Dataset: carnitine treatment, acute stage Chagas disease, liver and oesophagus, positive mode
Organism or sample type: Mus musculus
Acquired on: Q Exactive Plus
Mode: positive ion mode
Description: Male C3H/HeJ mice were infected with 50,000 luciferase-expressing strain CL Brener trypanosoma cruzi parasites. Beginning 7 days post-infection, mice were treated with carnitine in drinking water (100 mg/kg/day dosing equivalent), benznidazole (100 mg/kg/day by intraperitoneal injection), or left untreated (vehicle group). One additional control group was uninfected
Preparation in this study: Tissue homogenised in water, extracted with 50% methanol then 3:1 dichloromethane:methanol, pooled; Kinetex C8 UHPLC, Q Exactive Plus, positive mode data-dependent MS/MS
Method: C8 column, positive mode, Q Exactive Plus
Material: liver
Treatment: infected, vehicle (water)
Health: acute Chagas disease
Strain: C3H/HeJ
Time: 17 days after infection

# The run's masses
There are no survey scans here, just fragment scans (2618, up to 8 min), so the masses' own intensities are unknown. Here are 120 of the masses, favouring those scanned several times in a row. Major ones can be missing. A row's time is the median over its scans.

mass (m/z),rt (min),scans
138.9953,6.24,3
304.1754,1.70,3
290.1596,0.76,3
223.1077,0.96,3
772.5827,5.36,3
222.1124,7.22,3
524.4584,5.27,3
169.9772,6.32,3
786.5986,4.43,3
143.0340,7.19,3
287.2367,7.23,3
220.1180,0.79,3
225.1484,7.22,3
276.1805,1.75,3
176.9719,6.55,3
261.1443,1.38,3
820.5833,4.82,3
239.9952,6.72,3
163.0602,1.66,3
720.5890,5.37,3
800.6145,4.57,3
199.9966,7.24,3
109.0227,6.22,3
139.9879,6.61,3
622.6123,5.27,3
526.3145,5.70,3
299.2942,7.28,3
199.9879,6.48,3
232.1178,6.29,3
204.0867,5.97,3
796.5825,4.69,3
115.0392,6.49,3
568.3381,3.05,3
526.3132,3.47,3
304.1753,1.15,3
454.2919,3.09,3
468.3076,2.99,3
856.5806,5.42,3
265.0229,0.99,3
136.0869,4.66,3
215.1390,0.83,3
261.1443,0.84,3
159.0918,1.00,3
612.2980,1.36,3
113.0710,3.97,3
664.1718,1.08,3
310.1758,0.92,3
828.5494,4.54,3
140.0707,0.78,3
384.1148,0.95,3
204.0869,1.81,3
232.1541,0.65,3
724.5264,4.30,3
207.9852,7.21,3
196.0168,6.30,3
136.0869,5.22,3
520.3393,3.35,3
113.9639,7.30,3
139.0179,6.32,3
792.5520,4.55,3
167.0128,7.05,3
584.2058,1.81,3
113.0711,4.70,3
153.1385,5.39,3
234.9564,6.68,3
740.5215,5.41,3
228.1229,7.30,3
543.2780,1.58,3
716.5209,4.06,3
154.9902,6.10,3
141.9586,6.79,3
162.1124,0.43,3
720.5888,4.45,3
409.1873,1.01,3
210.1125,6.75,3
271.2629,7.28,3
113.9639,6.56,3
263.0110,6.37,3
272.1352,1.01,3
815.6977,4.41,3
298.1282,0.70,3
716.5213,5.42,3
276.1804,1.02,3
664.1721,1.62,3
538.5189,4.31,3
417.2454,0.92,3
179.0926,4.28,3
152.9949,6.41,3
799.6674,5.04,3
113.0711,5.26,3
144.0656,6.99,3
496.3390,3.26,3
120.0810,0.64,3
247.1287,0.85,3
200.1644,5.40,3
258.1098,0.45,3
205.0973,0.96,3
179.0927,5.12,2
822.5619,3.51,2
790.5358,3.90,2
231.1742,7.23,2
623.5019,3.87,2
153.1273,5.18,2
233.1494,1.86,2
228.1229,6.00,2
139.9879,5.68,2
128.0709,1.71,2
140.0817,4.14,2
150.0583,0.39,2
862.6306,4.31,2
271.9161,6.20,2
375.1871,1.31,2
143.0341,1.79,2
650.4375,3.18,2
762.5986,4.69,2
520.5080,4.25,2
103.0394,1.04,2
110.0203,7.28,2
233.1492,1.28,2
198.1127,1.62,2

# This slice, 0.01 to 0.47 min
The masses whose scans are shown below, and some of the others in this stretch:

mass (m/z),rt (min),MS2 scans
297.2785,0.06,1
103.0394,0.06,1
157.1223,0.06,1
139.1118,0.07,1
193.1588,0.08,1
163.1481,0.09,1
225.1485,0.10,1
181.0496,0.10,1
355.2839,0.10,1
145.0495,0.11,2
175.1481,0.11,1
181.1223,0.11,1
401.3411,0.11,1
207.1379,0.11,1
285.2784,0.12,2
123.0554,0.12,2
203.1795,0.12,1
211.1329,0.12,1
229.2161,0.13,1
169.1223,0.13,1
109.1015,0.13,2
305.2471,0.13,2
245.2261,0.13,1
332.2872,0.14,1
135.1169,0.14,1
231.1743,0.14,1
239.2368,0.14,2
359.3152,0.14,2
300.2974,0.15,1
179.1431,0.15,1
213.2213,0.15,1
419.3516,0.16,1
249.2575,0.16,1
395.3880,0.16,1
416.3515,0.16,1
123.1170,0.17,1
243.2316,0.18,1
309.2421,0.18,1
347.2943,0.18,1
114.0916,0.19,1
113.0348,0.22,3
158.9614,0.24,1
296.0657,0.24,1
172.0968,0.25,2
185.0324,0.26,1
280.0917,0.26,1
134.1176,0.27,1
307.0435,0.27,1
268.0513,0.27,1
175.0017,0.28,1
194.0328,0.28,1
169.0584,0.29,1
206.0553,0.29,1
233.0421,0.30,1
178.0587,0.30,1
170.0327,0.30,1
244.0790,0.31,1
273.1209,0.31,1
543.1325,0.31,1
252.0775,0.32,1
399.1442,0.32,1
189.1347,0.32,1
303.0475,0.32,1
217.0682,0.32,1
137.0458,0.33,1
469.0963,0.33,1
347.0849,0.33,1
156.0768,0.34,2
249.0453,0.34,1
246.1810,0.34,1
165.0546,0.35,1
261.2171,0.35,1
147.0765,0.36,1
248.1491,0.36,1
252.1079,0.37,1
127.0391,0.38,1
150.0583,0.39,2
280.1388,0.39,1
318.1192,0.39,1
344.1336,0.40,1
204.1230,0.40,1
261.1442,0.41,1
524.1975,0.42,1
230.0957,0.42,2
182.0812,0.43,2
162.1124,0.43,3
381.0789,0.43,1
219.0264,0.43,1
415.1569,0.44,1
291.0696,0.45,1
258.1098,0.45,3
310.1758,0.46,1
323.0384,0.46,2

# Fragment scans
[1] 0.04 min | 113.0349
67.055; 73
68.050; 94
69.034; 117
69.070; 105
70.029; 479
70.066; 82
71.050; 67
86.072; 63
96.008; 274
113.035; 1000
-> [M+H]+ of C4H4N2O2, probably Uracil, O=c1cc[nH]c(=O)[nH]1. Likely class: Diazines.
Candidates for C4H4N2O2 [M+H]+, with the chance of each: 0.71 Uracil, O=c1cc[nH]c(=O)[nH]1 | 0.29 something else
Annotated peaks: 70.029 C3H4NO+ (loss of HNCO) | 96.008 C4H2NO2+ (loss of NH3) | 113.035 precursor

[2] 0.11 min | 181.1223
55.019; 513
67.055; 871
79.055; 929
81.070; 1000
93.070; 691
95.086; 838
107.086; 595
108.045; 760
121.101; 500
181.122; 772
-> Losses from the precursor: C2H4O2 to 121.101. Fragments with one fitting formula: 121.101 C9H13+, 107.086 C8H11+, 95.086 C7H11+, 93.070 C7H9+, 81.070 C6H9+, 79.055 C6H7+, 67.055 C5H7+, 55.019 C3H3O+. Formula: undetermined. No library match.

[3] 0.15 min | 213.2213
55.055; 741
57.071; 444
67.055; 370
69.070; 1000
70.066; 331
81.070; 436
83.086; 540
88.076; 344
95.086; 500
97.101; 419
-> Fragments with one fitting formula: 97.101 C7H13+, 83.086 C6H11+, 69.070 C5H9+, 57.071 C4H9+, 55.055 C4H7+. Formula: undetermined. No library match.

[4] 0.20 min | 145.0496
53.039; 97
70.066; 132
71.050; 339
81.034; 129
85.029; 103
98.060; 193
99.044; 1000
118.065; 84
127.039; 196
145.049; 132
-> Losses from the precursor: H2O to 127.039, CH2O2 to 99.044, CH2O2 + H2O to 81.034, C2H2O3 to 71.050. Fragments with one fitting formula: 85.029 C4H5O2+, 81.034 C5H5O+, 71.050 C4H7O+, 53.039 C4H5+. Formula: undetermined. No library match.

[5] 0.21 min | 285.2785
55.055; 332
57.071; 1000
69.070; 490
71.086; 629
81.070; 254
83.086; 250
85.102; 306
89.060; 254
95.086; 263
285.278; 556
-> [M+H]+ of C18H36O2; a weak lead is stearic acid, CCCCCCCCCCCCCCCCCC(=O)O or something close to it. Likely class: Fatty Acyls.
Annotated peaks: 55.055 C4H7+ | 57.071 C4H9+ | 69.070 C5H9+ | 71.086 C5H11+ | 81.070 C6H9+ | 83.086 C6H11+ | 85.102 C6H13+ | 95.086 C7H11+ | 285.278 precursor

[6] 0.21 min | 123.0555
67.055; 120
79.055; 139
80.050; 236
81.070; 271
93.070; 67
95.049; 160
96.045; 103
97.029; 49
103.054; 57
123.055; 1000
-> Ion formula C6H7N2O+; adduct and structure open.

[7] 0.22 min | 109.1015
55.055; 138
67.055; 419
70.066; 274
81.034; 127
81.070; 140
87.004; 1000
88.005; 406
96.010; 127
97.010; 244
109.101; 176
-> Losses from the precursor: C2H4 to 81.070, C3H6 to 67.055. Fragments with one fitting formula: 81.070 C6H9+, 67.055 C5H7+, 55.055 C4H7+. Formula: undetermined. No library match.

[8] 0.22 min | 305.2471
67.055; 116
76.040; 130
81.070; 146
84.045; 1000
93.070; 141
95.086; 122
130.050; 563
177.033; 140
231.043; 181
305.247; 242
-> Best ion formula, uncertain: C20H33O2+. Some main peaks are unassigned, so the spectrum may be mixed.

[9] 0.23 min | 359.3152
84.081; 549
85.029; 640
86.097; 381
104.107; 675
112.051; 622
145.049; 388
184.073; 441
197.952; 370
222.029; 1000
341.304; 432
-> Fragments with one fitting formula: 104.107 C5H14NO+, 86.097 C5H12N+, 85.029 C4H5O2+, 84.081 C5H10N+. Possible markers: 104.107 (choline), 84.081 (lysine or pipecolate immonium). Formula: undetermined. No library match.

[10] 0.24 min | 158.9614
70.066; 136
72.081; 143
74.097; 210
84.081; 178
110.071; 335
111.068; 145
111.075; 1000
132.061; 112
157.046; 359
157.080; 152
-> Reads as salt cluster ion. A better scan would help confirm this.

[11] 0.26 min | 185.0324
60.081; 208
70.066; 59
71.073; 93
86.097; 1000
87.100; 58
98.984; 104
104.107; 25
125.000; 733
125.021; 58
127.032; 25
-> Best ion formula, uncertain: C5H10KN2O3+. This ion alone may not settle the call.
Annotated peaks: 60.081 C3H10N+ | 70.066 C4H8N+ | 98.984 C2H4KO2+ (loss of C3H6N2O) | 125.000 C4H6KO2+ (loss of CH4N2O)

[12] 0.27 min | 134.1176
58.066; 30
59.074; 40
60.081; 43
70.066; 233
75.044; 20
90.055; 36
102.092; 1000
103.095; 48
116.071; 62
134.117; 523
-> Best ion formula, uncertain: C6H16NO2+.
Annotated peaks: 60.081 C3H10N+ (loss of C3H6O2) | 70.066 C4H8N+ | 102.092 C5H12NO+ (loss of CH4O) | 134.117 precursor

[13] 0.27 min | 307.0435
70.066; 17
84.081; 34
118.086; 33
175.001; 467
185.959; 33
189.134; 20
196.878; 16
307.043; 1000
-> [M+K]+ of C10H12N4O5; best candidate, uncertain: Inosine, O=c1nc[nH]c2c1ncn2C1OC(CO)C(O)C1O. This ion alone may not settle the call.
Annotated peaks: 84.081 C5H10N+ | 307.043 precursor

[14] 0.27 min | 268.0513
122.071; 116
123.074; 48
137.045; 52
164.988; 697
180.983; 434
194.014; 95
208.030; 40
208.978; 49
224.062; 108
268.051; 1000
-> [M+K]+ of C9H15N3O2S, probably Ergothioneine, C[N+](C)(C)C(Cc1cnc([S-])[nH]1)C(=O)O. Likely class: Carboxylic acids and derivatives. This ion alone may not settle the call.
Annotated peaks: 122.071 C6H8N3+ | 164.988 C5H6KN2S+ | 180.983 C5H6KN2OS+ (loss of C4H9NO) | 194.014 C6H9KN3S+ (loss of C3H6O2) | 208.030 C7H11KN3S+ (loss of C2H4O2) | 208.978 C6H6KN2O2S+ (*C(Cc1cnc([S-])[nH]1)C(=O)O) | 224.062 C8H15KN3S+ (loss of CO2) | 268.051 precursor

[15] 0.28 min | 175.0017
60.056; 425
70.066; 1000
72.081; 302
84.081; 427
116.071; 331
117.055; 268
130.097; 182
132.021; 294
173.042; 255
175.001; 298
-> Formula: undetermined. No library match.

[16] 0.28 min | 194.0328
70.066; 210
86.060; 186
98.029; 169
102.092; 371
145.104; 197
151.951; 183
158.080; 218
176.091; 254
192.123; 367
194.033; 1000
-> Ion formula C6H9KN3O2+; adduct and structure open. This ion alone may not settle the call.

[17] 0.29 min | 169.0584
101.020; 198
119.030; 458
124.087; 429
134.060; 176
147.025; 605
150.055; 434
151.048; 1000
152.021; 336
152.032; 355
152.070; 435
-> [M+Na]+ of C5H10N2O3, probably Glutamine, NC(=O)CCC(N)C(=O)O. Some main peaks are unassigned, so the spectrum may be mixed.

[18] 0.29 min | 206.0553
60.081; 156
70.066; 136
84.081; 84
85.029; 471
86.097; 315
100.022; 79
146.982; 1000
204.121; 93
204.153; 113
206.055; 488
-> [M+Na]+ of C5H14NO4P; best candidate, uncertain: Phosphocholine, C[N+](C)(C)CCOP(=O)([O-])O.
Candidates for C5H14NO4P [M+Na]+, with the chance of each: 0.65 Phosphocholine, C[N+](C)(C)CCOP(=O)([O-])O | 0.35 something else
Annotated peaks: 60.081 C3H10N+ | 70.066 C4H8N+ | 84.081 C5H10N+ | 86.097 C5H12N+ | 146.982 C2H5NaO4P+ (loss of C3H9N) | 206.055 precursor

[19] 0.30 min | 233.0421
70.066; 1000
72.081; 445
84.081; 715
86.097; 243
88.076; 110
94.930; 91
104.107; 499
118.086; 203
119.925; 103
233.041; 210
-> Fragments with one fitting formula: 88.076 C4H10NO+, 84.081 C5H10N+, 72.081 C4H10N+, 70.066 C4H8N+. Possible markers: 84.081 (lysine or pipecolate immonium), 70.066 (proline immonium). Formula: undetermined. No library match.

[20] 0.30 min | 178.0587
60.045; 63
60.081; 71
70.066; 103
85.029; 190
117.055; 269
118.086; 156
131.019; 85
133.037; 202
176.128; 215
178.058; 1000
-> Best ion formula, uncertain: C6H9N3NaO2+.

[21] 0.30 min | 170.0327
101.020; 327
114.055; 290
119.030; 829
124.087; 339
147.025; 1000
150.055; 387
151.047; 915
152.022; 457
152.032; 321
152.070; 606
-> Best ion formula, uncertain: C4H9KN3O2+. This ion alone may not settle the call. Some main peaks are unassigned, so the spectrum may be mixed.

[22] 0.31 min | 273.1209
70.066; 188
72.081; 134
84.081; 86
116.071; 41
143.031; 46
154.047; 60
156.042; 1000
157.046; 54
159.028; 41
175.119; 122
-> Fragments with one fitting formula: 84.081 C5H10N+, 72.081 C4H10N+, 70.066 C4H8N+. Possible markers: 70.066 (proline immonium). Formula: undetermined. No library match.

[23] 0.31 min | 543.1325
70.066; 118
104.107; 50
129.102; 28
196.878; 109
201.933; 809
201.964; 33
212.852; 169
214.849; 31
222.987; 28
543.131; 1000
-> Fragments with one fitting formula: 104.107 C5H14NO+, 70.066 C4H8N+. Formula: undetermined. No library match.

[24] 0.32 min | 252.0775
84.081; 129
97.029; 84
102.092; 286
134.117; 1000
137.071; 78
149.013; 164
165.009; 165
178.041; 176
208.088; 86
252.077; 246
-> Comes out with scan 14, and the two masses fit one molecule, C9H15N3O2S, as [M+K]+ there and [M+Na]+ here. So this ion is probably C9H15N3NaO2S+.

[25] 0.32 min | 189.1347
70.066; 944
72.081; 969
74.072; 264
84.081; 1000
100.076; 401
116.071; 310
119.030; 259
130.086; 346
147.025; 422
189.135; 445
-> Ion formula C7H17N4O2+; adduct and structure open. Likely class: Carboxylic acids and derivatives.
Annotated peaks: 70.066 C4H8N+ | 72.081 C4H10N+ | 84.081 C5H10N+ | 100.076 C5H10NO+ (loss of C2H7N3O) | 116.071 C5H10NO2+ (loss of C2H7N3) | 130.086 C6H12NO2+ (loss of CH5N3) | 189.135 precursor

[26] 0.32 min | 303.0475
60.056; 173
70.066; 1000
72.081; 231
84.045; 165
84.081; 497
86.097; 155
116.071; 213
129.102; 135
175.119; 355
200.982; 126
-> Fragments with one fitting formula: 116.071 C5H10NO2+, 86.097 C5H12N+, 84.081 C5H10N+, 84.045 C4H6NO+, 72.081 C4H10N+, 70.066 C4H8N+. Possible markers: 84.081 (lysine or pipecolate immonium), 84.045 (glutamate or glutamine fragment), 70.066 (proline immonium). Formula: undetermined. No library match.

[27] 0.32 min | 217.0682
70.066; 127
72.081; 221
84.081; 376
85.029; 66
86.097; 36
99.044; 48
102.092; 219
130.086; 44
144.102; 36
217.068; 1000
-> Fragments with one fitting formula: 70.066 C4H8N+. Possible markers: 70.066 (proline immonium). Formula: undetermined. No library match.

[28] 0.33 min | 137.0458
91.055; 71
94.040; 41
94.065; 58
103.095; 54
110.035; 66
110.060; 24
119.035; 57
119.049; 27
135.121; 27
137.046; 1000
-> Ion C5H5N4O+, likely [M+H]+ of C5H4N4O; structure open.

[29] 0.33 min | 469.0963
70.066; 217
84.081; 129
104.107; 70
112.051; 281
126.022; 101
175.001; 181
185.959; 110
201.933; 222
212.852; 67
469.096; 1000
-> Fragments with one fitting formula: 112.051 C4H6N3O+, 104.107 C5H14NO+, 84.081 C5H10N+, 70.066 C4H8N+. Possible markers: 104.107 (choline), 84.081 (lysine or pipecolate immonium), 70.066 (proline immonium). Formula: undetermined. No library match.

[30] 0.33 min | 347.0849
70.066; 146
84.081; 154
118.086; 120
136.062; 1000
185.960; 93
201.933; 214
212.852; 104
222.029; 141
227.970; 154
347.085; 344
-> Fragments with one fitting formula: 118.086 C5H12NO2+, 84.081 C5H10N+, 70.066 C4H8N+. Possible markers: 84.081 (lysine or pipecolate immonium). Tentative formulas, best first: C14H16N2NaO7+ 0.23. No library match.

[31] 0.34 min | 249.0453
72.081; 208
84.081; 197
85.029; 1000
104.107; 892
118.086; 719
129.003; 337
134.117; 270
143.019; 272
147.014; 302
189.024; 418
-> Losses from the precursor: C2H4O2 to 189.024. Tentative formulas, best first: C9H14ClN2O2S+ 0.11. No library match.

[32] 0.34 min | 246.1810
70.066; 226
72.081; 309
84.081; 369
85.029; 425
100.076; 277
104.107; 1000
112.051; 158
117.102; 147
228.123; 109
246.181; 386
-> Fragments with one fitting formula: 117.102 C5H13N2O+, 104.107 C5H14NO+, 85.029 C4H5O2+, 84.081 C5H10N+, 72.081 C4H10N+, 70.066 C4H8N+. Possible markers: 104.107 (choline), 84.081 (lysine or pipecolate immonium), 70.066 (proline immonium). Tentative formulas, best first: C11H24N3O3+ 0.38. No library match.

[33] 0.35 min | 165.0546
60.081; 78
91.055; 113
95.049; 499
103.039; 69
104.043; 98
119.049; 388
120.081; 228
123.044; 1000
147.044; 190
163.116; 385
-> Losses from the precursor: H2O to 147.044, C2H2O to 123.044, CH2O2 to 119.049, C2H2O3 to 91.055. Tentative formulas, best first: C9H9O3+ 0.96. If right, neutral C9H8O3, [M+H]+. Assuming C9H9O3+: assigned product ions: 147.044 C9H7O2+, 123.044 C7H7O2+, 119.049 C8H7O+, 95.049 C6H7O+, 91.055 C7H7+. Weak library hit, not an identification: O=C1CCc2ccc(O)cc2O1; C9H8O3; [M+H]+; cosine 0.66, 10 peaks.

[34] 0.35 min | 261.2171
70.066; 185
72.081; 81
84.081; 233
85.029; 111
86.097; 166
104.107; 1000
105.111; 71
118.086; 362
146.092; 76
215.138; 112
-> Fragments with one fitting formula: 118.086 C5H12NO2+, 104.107 C5H14NO+, 86.097 C5H12N+, 84.081 C5H10N+, 72.081 C4H10N+, 70.066 C4H8N+. Possible markers: 104.107 (choline), 86.097 (leucine or isoleucine immonium), 84.081 (lysine or pipecolate immonium). Tentative formulas, best first: C13H29N2O3+ 0.33. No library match.

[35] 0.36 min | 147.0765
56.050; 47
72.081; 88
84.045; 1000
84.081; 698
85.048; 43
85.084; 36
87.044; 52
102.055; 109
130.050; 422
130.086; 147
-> Comes out with scan 17, and the two masses fit one molecule, C5H10N2O3, as [M+Na]+ there and [M+H]+ here. [M+H]+ of C5H10N2O3, probably Glutamine, NC(=O)CCC(N)C(=O)O. Likely class: Carboxylic acids and derivatives.
Candidates for C5H10N2O3 [M+H]+, with the chance of each: 0.89 Glutamine, NC(=O)CCC(N)C(=O)O | 0.11 something else
Annotated peaks: 56.050 C3H6N+ (loss of C2H5NO3) | 72.081 C4H10N+ (loss of CHNO3) | 84.045 C4H6NO+ (loss of CH5NO2) | 87.044 C4H7O2+ (loss of CH4N2O) | 102.055 C4H8NO2+ (loss of CH3NO) | 130.050 C5H8NO3+ (loss of NH3)

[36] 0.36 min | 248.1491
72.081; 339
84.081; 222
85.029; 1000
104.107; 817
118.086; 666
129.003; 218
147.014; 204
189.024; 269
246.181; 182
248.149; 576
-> [M+H]+ of CAR 4:0;O, C11H21NO5 (rule-based lipid annotation).
Annotated peaks: 72.081 C4H10N+ | 84.081 C5H10N+ | 85.029 C4H5O2+ | 104.107 C5H14NO+ | 118.086 C5H12NO2+ | 248.149 precursor

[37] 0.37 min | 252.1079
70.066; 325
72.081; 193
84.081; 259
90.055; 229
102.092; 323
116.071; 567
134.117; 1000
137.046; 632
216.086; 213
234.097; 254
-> Best ion formula, uncertain: C10H14N5O3+. A better scan would help confirm this.

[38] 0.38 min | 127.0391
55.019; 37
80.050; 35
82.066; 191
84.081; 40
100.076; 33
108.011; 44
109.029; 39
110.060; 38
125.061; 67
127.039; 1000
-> Losses from the precursor: H2O to 109.029. Fragments with one fitting formula: 109.029 C6H5O2+, 55.019 C3H3O+. Formula: undetermined. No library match.

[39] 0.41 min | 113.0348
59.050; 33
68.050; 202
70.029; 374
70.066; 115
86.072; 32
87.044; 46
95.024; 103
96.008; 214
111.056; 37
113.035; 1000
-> [M+H]+ of C4H4N2O2; best candidate, uncertain: Uracil, O=c1cc[nH]c(=O)[nH]1.
Candidates for C4H4N2O2 [M+H]+, with the chance of each: 0.55 Uracil, O=c1cc[nH]c(=O)[nH]1 | 0.45 something else
Annotated peaks: 70.029 C3H4NO+ (loss of HNCO) | 95.024 C4H3N2O+ (loss of H2O) | 96.008 C4H2NO2+ (loss of NH3) | 113.035 precursor

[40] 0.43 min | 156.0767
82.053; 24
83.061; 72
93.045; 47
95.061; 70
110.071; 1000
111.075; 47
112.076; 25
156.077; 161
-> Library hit: histidine; C6H9N3O2; [M+H]+; [nH]1cncc1CC(N)C(=O)O. (Organic acids and derivatives / Carboxylic acids and derivatives).
Annotated peaks: 83.061 C4H7N2+ (*Cc1cnc[nH]1) | 93.045 C5H5N2+ (loss of CH5NO2) | 95.061 C5H7N2+ (loss of CH3NO2) | 110.071 C5H8N3+ histidine immonium | 156.077 precursor

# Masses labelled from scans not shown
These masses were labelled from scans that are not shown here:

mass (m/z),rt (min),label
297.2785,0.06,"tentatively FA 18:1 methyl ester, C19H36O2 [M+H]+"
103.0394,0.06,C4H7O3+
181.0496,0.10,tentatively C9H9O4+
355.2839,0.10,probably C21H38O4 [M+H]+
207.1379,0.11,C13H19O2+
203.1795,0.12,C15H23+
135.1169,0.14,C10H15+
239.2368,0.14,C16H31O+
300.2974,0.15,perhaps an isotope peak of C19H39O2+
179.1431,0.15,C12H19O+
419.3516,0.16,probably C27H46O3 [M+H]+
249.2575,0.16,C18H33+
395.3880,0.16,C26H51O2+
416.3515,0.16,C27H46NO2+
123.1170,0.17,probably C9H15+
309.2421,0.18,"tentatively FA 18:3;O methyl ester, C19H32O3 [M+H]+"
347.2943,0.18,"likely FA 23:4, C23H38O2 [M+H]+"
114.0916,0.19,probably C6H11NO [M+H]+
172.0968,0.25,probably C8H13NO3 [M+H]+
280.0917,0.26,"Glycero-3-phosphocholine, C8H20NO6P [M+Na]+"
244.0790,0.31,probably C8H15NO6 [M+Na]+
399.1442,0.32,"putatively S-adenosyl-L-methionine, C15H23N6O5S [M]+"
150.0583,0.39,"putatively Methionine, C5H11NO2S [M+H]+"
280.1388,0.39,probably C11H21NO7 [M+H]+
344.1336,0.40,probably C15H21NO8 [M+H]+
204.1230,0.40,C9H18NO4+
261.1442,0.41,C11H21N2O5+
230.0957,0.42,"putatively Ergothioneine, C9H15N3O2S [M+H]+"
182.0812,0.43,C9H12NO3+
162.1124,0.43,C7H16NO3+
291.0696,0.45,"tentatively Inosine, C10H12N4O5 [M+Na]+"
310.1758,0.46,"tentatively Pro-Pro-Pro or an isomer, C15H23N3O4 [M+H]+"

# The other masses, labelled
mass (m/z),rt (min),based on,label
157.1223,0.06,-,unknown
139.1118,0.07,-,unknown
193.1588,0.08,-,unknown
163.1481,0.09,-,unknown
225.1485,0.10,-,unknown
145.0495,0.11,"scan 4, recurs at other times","unknown (perhaps background, or a peak's tail)"
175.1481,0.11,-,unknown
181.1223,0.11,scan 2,unknown
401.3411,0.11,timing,probably [M+H-H2O]+ of the molecule that gives 419.3516 (C27H46O3)
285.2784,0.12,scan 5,"tentatively stearic acid or an isomer, C18H36O2 [M+H]+"
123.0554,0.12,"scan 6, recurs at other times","probably C6H7N2O+ (perhaps background, or a peak's tail)"
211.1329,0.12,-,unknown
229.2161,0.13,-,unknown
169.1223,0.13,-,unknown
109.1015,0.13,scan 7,unknown
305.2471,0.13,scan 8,tentatively C20H33O2+ (the spectrum may be mixed)
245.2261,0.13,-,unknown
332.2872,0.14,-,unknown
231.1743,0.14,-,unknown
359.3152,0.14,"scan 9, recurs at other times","unknown (perhaps background, or a peak's tail)"
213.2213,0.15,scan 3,unknown
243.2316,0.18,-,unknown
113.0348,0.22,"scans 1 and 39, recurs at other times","likely Uracil, C4H4N2O2 [M+H]+ (perhaps background, or a peak's tail)"
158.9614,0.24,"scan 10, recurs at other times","probably a salt cluster ion (perhaps background, or a peak's tail)"
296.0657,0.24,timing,probably [M+K]+ of the molecule that gives 280.0917 (Glycero-3-phosphocholine)
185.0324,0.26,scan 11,tentatively C5H10KN2O3+
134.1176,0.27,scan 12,tentatively C6H16NO2+
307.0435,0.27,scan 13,"tentatively Inosine, C10H12N4O5 [M+K]+"
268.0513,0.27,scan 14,"likely Ergothioneine, C9H15N3O2S [M+K]+"
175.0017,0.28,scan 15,unknown
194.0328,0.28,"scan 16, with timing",probably [M+K]+ of the molecule that gives 156.0768 (putatively histidine)
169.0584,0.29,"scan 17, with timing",probably [M+Na]+ of the molecule that gives 147.0765 (likely Glutamine)
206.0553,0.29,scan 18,"tentatively Phosphocholine, C5H14NO4P [M+Na]+"
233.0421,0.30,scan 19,unknown
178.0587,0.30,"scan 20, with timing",probably [M+Na]+ of the molecule that gives 156.0768 (putatively histidine)
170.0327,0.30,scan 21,tentatively C4H9KN3O2+ (the spectrum may be mixed)
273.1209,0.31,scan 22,unknown
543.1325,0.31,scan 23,unknown
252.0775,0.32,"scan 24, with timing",probably [M+Na]+ of the molecule that gives 268.0513 (likely Ergothioneine)
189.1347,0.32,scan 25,C7H17N4O2+
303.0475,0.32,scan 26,unknown
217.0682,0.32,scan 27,unknown
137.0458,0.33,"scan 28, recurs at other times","probably C5H4N4O [M+H]+ (perhaps background, or a peak's tail)"
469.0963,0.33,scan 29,unknown
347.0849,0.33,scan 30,unknown
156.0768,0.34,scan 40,"putatively histidine, C6H9N3O2 [M+H]+"
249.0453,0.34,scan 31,unknown
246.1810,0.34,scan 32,unknown
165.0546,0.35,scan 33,unknown
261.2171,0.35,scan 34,unknown
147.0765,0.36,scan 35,"likely Glutamine, C5H10N2O3 [M+H]+"
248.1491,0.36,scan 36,"CAR 4:0;O, C11H21NO5 [M+H]+"
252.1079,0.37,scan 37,tentatively C10H14N5O3+
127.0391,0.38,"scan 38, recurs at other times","unknown (perhaps background, or a peak's tail)"
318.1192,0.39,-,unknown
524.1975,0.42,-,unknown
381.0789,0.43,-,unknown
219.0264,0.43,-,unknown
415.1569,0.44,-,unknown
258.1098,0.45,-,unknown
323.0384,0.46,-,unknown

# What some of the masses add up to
- At 0.16 min, 2 masses probably come from one molecule, C27H46O3: 419.3516 [M+H]+ and 401.3411 [M+H-H2O]+.
- At 0.26 min, 2 masses probably come from one molecule, Glycero-3-phosphocholine (C8H20NO6P): 280.0917 [M+Na]+ and 296.0657 [M+K]+.
- At 0.27 min, 2 masses probably come from one molecule, likely Ergothioneine (C9H15N3O2S): 268.0513 [M+K]+ and 252.0775 [M+Na]+.
- At 0.34 min, 3 masses probably come from one molecule, putatively histidine (C6H9N3O2): 156.0768 [M+H]+, 178.0587 [M+Na]+ and 194.0328 [M+K]+.
- At 0.36 min, 2 masses probably come from one molecule, likely Glutamine (C5H10N2O3): 147.0765 [M+H]+ and 169.0584 [M+Na]+.